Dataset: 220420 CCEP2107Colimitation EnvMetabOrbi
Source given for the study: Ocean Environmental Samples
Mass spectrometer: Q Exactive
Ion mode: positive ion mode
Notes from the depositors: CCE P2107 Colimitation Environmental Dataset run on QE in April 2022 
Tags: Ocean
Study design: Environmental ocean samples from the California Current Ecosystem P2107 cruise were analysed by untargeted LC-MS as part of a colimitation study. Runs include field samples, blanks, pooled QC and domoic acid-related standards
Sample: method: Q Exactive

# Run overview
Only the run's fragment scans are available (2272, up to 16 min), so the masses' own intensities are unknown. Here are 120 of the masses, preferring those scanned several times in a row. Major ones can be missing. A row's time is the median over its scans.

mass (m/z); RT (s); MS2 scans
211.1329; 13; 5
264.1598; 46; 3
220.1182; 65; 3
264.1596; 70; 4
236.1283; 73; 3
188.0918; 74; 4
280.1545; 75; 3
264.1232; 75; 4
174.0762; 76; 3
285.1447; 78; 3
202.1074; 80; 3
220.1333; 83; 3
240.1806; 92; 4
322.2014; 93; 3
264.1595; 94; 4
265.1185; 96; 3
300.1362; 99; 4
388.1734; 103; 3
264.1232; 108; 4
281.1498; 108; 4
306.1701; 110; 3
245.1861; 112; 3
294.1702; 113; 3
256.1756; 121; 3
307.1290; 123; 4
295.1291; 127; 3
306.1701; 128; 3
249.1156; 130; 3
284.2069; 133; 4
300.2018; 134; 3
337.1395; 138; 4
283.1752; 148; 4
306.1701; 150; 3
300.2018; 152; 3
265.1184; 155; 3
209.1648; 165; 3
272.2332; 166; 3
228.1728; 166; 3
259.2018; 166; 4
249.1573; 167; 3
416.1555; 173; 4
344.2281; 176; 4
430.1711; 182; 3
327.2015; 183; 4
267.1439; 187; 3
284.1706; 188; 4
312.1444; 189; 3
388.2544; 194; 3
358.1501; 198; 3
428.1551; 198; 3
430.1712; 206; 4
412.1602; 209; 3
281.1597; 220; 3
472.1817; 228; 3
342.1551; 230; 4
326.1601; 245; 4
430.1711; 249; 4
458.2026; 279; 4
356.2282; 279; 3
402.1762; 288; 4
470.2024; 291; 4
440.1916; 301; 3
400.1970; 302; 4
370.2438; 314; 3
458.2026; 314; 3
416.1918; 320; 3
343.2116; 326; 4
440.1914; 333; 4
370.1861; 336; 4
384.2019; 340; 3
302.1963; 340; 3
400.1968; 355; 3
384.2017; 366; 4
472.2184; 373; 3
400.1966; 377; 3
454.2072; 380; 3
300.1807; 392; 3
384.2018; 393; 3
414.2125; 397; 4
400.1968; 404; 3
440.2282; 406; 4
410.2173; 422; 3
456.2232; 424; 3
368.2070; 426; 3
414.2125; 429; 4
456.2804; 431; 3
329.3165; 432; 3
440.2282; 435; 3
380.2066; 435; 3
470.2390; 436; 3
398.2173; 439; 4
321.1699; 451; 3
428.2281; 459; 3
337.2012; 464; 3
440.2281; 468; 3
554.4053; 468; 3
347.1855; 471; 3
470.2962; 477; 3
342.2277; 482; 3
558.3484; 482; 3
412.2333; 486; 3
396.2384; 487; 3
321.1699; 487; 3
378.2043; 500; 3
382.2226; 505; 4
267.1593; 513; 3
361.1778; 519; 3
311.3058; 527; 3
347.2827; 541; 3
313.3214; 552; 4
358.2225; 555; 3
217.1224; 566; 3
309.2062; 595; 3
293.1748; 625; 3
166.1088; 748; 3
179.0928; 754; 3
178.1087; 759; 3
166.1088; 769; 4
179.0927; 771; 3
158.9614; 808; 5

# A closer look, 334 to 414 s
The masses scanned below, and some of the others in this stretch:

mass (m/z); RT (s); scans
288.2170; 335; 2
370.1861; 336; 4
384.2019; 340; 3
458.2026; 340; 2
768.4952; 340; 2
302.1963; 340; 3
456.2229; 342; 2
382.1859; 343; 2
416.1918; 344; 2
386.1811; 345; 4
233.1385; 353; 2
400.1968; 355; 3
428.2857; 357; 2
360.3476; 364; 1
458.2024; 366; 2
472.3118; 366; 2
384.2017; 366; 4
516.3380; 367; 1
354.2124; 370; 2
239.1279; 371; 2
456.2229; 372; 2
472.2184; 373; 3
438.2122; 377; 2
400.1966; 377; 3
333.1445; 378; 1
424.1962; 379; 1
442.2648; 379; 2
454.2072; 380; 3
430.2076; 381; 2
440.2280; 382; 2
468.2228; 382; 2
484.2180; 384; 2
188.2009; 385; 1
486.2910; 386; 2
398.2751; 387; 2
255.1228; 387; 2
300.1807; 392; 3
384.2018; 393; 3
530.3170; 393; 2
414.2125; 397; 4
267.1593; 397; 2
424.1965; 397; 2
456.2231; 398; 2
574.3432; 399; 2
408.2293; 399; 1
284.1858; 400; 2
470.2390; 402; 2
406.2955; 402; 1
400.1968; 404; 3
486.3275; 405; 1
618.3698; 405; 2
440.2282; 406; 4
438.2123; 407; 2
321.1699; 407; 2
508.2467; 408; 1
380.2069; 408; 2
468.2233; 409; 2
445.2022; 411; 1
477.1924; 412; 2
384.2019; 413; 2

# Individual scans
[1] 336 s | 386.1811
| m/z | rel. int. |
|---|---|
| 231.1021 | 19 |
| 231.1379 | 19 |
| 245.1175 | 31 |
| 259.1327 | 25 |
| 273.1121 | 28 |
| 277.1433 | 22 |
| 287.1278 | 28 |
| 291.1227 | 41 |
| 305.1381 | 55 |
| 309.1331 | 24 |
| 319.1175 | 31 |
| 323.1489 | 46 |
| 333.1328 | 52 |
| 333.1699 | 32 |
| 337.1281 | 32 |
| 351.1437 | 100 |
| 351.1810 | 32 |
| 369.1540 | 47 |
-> Assigned ions: 351.1437 C18H23O7+, 333.1328 C18H21O6+, 305.1381 C17H21O5+. Likely formula C18H24O8 ([M+NH4]+, ion C18H28NO8+). Confidence 0.97.

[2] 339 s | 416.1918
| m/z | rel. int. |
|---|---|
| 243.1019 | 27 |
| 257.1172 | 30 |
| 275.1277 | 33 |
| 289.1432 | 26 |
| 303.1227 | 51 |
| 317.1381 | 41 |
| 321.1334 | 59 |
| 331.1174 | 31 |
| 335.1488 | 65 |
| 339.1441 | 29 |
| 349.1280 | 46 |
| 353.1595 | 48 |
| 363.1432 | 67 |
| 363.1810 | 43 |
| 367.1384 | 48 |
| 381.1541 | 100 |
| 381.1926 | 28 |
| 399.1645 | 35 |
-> Assigned ions: 381.1541 C19H25O8+, 363.1432 C19H23O7+, 335.1488 C18H23O6+. Likely formula C19H26O9 ([M+NH4]+, ion C19H30NO9+). Confidence 0.95.

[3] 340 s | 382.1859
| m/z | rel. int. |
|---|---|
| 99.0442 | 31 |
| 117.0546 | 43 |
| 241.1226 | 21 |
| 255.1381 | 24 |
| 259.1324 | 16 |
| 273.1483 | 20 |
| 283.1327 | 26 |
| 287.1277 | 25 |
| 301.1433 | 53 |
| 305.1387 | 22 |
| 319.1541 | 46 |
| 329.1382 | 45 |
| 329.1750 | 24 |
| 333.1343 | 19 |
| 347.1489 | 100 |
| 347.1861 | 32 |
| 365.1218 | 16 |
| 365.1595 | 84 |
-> Assigned product ions: 365.1595 C19H25O7+, 347.1489 C19H23O6+, 301.1433 C18H21O4+. The ion is C19H28NO7+. Confidence 1.00.

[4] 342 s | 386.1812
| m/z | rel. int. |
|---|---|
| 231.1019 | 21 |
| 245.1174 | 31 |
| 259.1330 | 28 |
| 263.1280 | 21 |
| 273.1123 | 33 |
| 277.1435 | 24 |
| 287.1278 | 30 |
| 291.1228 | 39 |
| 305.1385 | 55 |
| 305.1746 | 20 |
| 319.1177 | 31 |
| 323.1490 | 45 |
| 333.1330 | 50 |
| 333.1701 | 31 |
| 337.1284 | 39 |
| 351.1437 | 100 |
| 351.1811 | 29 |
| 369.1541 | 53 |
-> Fragment formulas: 351.1437 C18H23O7+, 305.1385 C17H21O5+. Likely formula C18H24O8 ([M+NH4]+, ion C18H28NO8+). Confidence 0.97.

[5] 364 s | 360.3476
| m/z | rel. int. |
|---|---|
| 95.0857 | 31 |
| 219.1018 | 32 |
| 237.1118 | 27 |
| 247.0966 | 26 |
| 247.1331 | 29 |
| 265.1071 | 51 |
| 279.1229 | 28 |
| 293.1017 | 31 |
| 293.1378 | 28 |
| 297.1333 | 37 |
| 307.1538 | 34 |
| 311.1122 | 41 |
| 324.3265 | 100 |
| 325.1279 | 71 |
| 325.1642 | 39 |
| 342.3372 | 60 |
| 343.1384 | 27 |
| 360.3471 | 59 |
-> Neutral losses: H2O to 342.3372, 2 H2O to 324.3265. Peaks explained: 342.3372 C21H44NO2+, 324.3265 C21H42NO+, 95.0857 C7H11+. Likely formula C21H45NO3 ([M+H]+, ion C21H46NO3+). Much of the strong signal is not assigned to this ion.

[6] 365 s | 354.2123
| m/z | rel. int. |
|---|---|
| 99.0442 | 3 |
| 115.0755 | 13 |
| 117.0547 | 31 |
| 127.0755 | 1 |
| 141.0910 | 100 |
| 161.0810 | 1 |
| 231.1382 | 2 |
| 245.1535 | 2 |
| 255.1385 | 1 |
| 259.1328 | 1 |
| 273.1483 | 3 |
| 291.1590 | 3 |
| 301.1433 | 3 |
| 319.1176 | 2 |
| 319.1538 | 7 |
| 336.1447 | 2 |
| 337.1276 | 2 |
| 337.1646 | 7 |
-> Fragments: 141.0910 C8H13O2+, 117.0547 C5H9O3+, 115.0755 C6H11O2+. Likely formula C15H28O8 ([M+NH4]+, ion C15H32NO8+). Confidence 0.87.

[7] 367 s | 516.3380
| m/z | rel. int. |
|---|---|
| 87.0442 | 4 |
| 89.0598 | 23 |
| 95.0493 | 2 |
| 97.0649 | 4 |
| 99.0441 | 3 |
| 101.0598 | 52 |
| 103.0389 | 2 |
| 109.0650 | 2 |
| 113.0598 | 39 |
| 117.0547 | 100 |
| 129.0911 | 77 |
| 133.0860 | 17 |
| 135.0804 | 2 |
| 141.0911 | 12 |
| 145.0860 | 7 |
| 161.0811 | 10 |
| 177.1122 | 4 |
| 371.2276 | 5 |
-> Peaks explained: 129.0911 C7H13O2+, 117.0547 C5H9O3+. Ion formula probably C23H50NO11+. Confidence 0.56.

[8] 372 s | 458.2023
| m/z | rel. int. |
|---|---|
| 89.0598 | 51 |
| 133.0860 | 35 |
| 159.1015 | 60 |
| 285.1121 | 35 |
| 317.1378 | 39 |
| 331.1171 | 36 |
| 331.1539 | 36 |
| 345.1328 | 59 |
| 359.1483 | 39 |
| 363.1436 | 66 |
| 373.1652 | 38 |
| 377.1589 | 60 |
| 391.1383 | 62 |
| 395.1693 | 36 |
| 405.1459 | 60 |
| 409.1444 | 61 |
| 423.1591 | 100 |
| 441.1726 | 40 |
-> Fragment formulas: 391.1383 C20H23O8+, 377.1589 C20H25O7+, 363.1436 C19H23O7+. Likely formula C21H28O10 ([M+NH4]+, ion C21H32NO10+). Confidence 0.94.

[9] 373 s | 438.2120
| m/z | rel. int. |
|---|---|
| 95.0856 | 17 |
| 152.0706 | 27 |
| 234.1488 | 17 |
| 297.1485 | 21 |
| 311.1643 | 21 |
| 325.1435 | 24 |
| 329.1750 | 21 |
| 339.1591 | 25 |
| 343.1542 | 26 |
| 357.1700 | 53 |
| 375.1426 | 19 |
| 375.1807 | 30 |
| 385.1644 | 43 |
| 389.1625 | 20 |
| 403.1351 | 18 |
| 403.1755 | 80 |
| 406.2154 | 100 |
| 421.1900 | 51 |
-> Neutral losses: H2O + NH3 to 403.1755. The ion is C22H32NO8+. Confidence 0.99.

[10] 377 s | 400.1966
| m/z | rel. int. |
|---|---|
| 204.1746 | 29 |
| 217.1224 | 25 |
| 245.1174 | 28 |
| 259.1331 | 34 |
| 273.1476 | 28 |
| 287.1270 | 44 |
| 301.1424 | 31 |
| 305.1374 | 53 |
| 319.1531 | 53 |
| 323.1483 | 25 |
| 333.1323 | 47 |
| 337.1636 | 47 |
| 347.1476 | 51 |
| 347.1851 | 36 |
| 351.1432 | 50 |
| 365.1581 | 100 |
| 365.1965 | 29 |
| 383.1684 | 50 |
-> Assigned ions: 351.1432 C18H23O7+, 323.1483 C17H23O6+, 259.1331 C16H19O3+, 217.1224 C14H17O2+, 204.1746 C14H22N+. The ion is C19H30NO8+.

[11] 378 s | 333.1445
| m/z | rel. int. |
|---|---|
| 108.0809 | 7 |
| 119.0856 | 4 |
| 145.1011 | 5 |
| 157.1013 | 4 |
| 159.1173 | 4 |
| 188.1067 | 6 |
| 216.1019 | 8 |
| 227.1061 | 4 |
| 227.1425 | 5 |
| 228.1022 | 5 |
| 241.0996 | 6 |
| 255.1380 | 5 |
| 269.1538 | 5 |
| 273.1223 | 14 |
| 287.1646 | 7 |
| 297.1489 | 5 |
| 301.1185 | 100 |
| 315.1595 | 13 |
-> Neutral losses: CH4O to 301.1185, C2H4O2 to 273.1223. Assigned product ions: 301.1185 C16H17N2O4+, 228.1022 C14H14NO2+, 216.1019 C13H14NO2+, 188.1067 C12H14NO+, 145.1011 C11H13+, 108.0809 C7H10N+. Likely formula C17H20N2O5 ([M+H]+, ion C17H21N2O5+). Confidence 0.83.

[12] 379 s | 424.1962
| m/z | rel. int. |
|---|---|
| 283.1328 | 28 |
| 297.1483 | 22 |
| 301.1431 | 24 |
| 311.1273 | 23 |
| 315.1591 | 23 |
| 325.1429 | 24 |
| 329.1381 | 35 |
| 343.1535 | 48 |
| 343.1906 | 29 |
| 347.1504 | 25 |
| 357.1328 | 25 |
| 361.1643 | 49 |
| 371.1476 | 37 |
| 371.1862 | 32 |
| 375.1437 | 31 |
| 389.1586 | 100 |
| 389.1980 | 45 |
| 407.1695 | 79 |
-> Neutral losses: NH3 to 407.1695, H2O + NH3 to 389.1586. Peaks explained: 407.1695 C21H27O8+, 361.1643 C20H25O6+, 343.1535 C20H23O5+, 329.1381 C19H21O5+. Likely formula C21H26O8 ([M+NH4]+, ion C21H30NO8+). Confidence 0.95.

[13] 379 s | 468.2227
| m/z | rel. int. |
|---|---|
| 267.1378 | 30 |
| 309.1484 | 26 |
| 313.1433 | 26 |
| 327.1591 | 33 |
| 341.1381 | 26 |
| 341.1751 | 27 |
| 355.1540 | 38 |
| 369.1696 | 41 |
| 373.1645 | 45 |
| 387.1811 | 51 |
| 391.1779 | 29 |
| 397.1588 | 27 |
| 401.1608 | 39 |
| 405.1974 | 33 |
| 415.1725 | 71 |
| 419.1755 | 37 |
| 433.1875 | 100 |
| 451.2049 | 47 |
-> Assigned product ions: 387.1811 C22H27O6+, 373.1645 C21H25O6+, 369.1696 C22H25O5+. Likely formula C23H30O9 ([M+NH4]+, ion C23H34NO9+). Confidence 0.95.

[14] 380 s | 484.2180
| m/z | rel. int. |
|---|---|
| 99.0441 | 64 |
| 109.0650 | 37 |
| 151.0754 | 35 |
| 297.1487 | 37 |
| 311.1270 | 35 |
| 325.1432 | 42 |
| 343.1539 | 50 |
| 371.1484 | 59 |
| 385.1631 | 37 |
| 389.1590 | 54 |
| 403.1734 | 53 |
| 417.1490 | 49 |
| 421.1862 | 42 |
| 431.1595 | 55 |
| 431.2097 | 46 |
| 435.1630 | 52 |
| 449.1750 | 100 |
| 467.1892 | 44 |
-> Assigned ions: 421.1862 C22H29O8+, 389.1590 C21H25O7+, 371.1484 C21H23O6+, 343.1539 C20H23O5+, 325.1432 C20H21O4+, 99.0441 C5H7O2+. The ion is C23H34NO10+. Confidence 1.00.

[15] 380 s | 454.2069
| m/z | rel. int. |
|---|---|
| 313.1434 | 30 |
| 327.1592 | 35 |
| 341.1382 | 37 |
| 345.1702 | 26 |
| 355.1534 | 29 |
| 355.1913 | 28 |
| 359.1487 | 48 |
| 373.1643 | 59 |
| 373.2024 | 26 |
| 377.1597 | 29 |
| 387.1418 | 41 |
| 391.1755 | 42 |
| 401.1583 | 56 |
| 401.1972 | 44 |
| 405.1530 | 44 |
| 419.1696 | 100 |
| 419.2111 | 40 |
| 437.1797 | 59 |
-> Neutral losses: NH3 to 437.1797, H2O + NH3 to 419.1696. Likely formula C22H28O9 ([M+NH4]+, ion C22H32NO9+). This scan alone may not settle the call. Confidence 0.92.

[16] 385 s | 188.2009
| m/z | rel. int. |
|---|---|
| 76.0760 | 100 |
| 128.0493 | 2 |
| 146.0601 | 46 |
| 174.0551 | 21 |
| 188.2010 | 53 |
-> Likely formula C11H25NO ([M+H]+, ion C11H26NO+). Confidence 0.82.
Possible structures for C11H25NO [M+H]+ (probability): 3-(octan-3-ylamino)propan-1-ol, CCCCCC(CC)NCCCO 12% | CCCCC(CC)COCCCN 4% | something else 84%

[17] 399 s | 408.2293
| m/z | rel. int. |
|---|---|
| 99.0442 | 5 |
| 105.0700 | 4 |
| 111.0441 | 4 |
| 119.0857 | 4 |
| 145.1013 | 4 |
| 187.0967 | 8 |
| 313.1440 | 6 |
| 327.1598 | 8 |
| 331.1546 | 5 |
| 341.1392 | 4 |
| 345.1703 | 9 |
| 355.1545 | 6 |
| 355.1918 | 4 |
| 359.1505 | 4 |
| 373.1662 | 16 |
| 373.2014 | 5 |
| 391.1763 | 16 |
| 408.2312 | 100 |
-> Fragments with one fitting formula: 145.1013 C11H13+, 119.0857 C9H11+, 111.0441 C6H7O2+, 105.0700 C8H9+, 99.0442 C5H7O2+.

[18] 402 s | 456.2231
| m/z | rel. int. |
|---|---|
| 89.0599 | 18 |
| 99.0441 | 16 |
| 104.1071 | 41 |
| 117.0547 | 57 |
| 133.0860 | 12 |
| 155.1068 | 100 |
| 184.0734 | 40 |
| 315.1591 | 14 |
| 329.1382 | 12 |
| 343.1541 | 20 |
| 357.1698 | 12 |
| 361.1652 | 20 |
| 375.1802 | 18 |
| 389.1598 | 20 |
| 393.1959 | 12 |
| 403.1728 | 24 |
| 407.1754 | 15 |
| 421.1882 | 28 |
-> Candidate ion formulas, none certain: C22H34NO9+ 0.55. If C22H34NO9+: assigned product ions: 361.1652 C20H25O6+, 343.1541 C20H23O5+, 155.1068 C9H15O2+, 117.0547 C5H9O3+.

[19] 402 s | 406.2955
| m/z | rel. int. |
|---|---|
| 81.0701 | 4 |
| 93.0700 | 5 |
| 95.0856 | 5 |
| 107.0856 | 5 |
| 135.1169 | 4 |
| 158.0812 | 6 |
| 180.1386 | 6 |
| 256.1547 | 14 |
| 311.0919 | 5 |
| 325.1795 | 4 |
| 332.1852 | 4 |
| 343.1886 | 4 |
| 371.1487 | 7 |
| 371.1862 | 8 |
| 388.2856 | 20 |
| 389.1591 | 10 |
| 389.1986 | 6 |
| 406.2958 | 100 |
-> Neutral losses: H2O to 388.2856. Ion formula probably C24H40NO4+. This scan alone may not settle the call. Confidence 0.81.

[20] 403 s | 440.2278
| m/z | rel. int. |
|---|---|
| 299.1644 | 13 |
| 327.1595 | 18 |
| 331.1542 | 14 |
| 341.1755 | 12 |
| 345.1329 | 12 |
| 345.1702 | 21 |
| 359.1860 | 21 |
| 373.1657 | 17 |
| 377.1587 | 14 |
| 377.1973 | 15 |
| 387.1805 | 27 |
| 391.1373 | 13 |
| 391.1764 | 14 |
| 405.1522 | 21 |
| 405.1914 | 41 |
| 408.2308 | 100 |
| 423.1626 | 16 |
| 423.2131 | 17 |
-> Neutral losses: H2O + NH3 to 405.1914. Fragment formulas: 405.1914 C22H29O7+, 387.1805 C22H27O6+, 359.1860 C21H27O5+, 345.1702 C20H25O5+. Likely formula C22H30O8 ([M+NH4]+, ion C22H34NO8+). Confidence 0.96.

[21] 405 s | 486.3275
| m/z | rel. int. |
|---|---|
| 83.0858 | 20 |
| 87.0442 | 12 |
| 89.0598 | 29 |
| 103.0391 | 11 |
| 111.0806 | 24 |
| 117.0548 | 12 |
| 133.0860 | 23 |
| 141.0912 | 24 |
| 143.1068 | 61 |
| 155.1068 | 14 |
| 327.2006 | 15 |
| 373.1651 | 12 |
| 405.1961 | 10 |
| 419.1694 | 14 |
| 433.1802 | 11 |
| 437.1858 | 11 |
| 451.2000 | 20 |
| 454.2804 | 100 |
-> Likely formula C22H44O10 ([M+NH4]+, ion C22H48NO10+). This scan alone may not settle the call. Confidence 0.93.

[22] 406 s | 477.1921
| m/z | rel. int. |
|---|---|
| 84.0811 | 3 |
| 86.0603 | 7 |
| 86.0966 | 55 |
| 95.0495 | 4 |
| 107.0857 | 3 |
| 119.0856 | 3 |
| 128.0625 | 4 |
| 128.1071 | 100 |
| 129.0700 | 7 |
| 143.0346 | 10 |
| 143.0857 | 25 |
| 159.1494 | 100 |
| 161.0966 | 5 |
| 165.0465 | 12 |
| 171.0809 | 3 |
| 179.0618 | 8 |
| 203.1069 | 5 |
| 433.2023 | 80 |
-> Neutral losses: CO2 to 433.2023. Fragments with one fitting formula: 159.1494 C8H19N2O+, 143.0857 C11H11+, 129.0700 C10H9+, 128.1071 C7H14NO+, 86.0966 C5H12N+.

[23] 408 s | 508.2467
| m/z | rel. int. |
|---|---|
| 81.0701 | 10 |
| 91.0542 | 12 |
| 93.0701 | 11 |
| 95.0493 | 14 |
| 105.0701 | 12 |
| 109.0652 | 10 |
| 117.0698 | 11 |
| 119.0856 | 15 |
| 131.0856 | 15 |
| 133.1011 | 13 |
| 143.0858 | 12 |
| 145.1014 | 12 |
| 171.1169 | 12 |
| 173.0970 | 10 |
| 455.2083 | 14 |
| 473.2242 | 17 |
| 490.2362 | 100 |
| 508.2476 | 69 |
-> Neutral losses: H2O to 490.2362. Fragments with one fitting formula: 171.1169 C13H15+, 133.1011 C10H13+, 131.0856 C10H11+, 119.0856 C9H11+, 95.0493 C6H7O+. Candidate ion formulas, none certain: C26H39NO7P+ 0.46.

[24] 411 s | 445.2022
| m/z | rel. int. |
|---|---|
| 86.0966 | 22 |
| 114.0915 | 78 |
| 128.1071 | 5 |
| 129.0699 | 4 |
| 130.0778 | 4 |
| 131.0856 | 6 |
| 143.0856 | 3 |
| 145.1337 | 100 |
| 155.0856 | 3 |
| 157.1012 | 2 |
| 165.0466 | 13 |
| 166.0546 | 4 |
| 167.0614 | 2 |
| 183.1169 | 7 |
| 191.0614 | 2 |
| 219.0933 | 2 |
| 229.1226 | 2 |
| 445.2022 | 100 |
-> Fragments with one fitting formula: 145.1337 C7H17N2O+, 131.0856 C10H11+, 128.1071 C7H14NO+, 114.0915 C6H12NO+, 86.0966 C5H12N+.

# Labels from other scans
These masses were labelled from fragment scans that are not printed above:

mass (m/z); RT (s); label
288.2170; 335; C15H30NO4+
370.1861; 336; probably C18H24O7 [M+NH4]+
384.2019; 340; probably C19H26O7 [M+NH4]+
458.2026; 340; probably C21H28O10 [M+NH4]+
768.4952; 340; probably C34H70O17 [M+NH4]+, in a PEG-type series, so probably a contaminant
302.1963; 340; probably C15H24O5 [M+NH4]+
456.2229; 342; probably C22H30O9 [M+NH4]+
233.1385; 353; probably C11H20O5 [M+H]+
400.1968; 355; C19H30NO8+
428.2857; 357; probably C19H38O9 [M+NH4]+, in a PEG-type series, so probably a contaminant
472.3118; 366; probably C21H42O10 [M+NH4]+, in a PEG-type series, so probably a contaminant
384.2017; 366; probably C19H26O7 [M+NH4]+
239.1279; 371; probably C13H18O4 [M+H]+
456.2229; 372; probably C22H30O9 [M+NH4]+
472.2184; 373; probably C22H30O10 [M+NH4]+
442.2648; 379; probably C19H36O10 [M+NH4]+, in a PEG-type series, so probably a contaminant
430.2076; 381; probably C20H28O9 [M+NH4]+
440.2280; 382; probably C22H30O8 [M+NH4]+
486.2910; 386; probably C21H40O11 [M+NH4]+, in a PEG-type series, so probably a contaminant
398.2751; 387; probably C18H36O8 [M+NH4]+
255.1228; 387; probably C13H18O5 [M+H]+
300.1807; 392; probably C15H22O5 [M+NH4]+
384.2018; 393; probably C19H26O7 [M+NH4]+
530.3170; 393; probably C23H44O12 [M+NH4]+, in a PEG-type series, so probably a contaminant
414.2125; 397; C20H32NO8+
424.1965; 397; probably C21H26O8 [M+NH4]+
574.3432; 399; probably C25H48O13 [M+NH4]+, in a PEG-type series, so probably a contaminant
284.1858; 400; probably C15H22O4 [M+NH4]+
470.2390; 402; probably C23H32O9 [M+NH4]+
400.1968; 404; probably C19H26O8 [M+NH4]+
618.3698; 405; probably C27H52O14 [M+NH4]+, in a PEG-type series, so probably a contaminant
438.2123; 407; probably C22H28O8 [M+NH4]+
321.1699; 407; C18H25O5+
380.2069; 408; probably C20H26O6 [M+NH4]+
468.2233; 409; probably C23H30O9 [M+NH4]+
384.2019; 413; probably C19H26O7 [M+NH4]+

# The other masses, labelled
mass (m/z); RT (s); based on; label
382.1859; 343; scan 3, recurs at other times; C19H28NO7+ (perhaps background, or a peak's tail)
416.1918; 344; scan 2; probably C19H26O9 [M+NH4]+
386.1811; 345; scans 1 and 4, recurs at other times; probably C18H24O8 [M+NH4]+ (perhaps background, or a peak's tail)
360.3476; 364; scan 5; probably C21H45NO3 [M+H]+ (the spectrum may be mixed)
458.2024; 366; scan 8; probably C21H28O10 [M+NH4]+
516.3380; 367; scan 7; tentatively C23H50NO11+, in a PEG-type series, so probably a contaminant
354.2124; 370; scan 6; probably C15H28O8 [M+NH4]+, in a PEG-type series, so probably a contaminant
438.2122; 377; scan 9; C22H32NO8+
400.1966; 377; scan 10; probably C19H30NO8+
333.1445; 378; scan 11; probably C17H20N2O5 [M+H]+
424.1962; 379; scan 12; probably C21H26O8 [M+NH4]+
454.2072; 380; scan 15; probably C22H28O9 [M+NH4]+
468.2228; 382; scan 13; probably C23H30O9 [M+NH4]+
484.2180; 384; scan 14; C23H34NO10+
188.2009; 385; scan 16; probably C11H25NO [M+H]+
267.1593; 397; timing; probably [M+H]+ of the molecule that gives 284.1858 (C15H22O4)
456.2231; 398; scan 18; not assigned
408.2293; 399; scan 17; not assigned
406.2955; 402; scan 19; tentatively C24H40NO4+
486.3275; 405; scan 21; probably C22H44O10 [M+NH4]+
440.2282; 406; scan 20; probably C22H30O8 [M+NH4]+
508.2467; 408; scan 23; not assigned
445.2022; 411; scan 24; not assigned
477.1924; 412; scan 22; not assigned

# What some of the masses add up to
- At 400 s, 2 masses probably come from one molecule, C15H22O4: 284.1858 [M+NH4]+ and 267.1593 [M+H]+.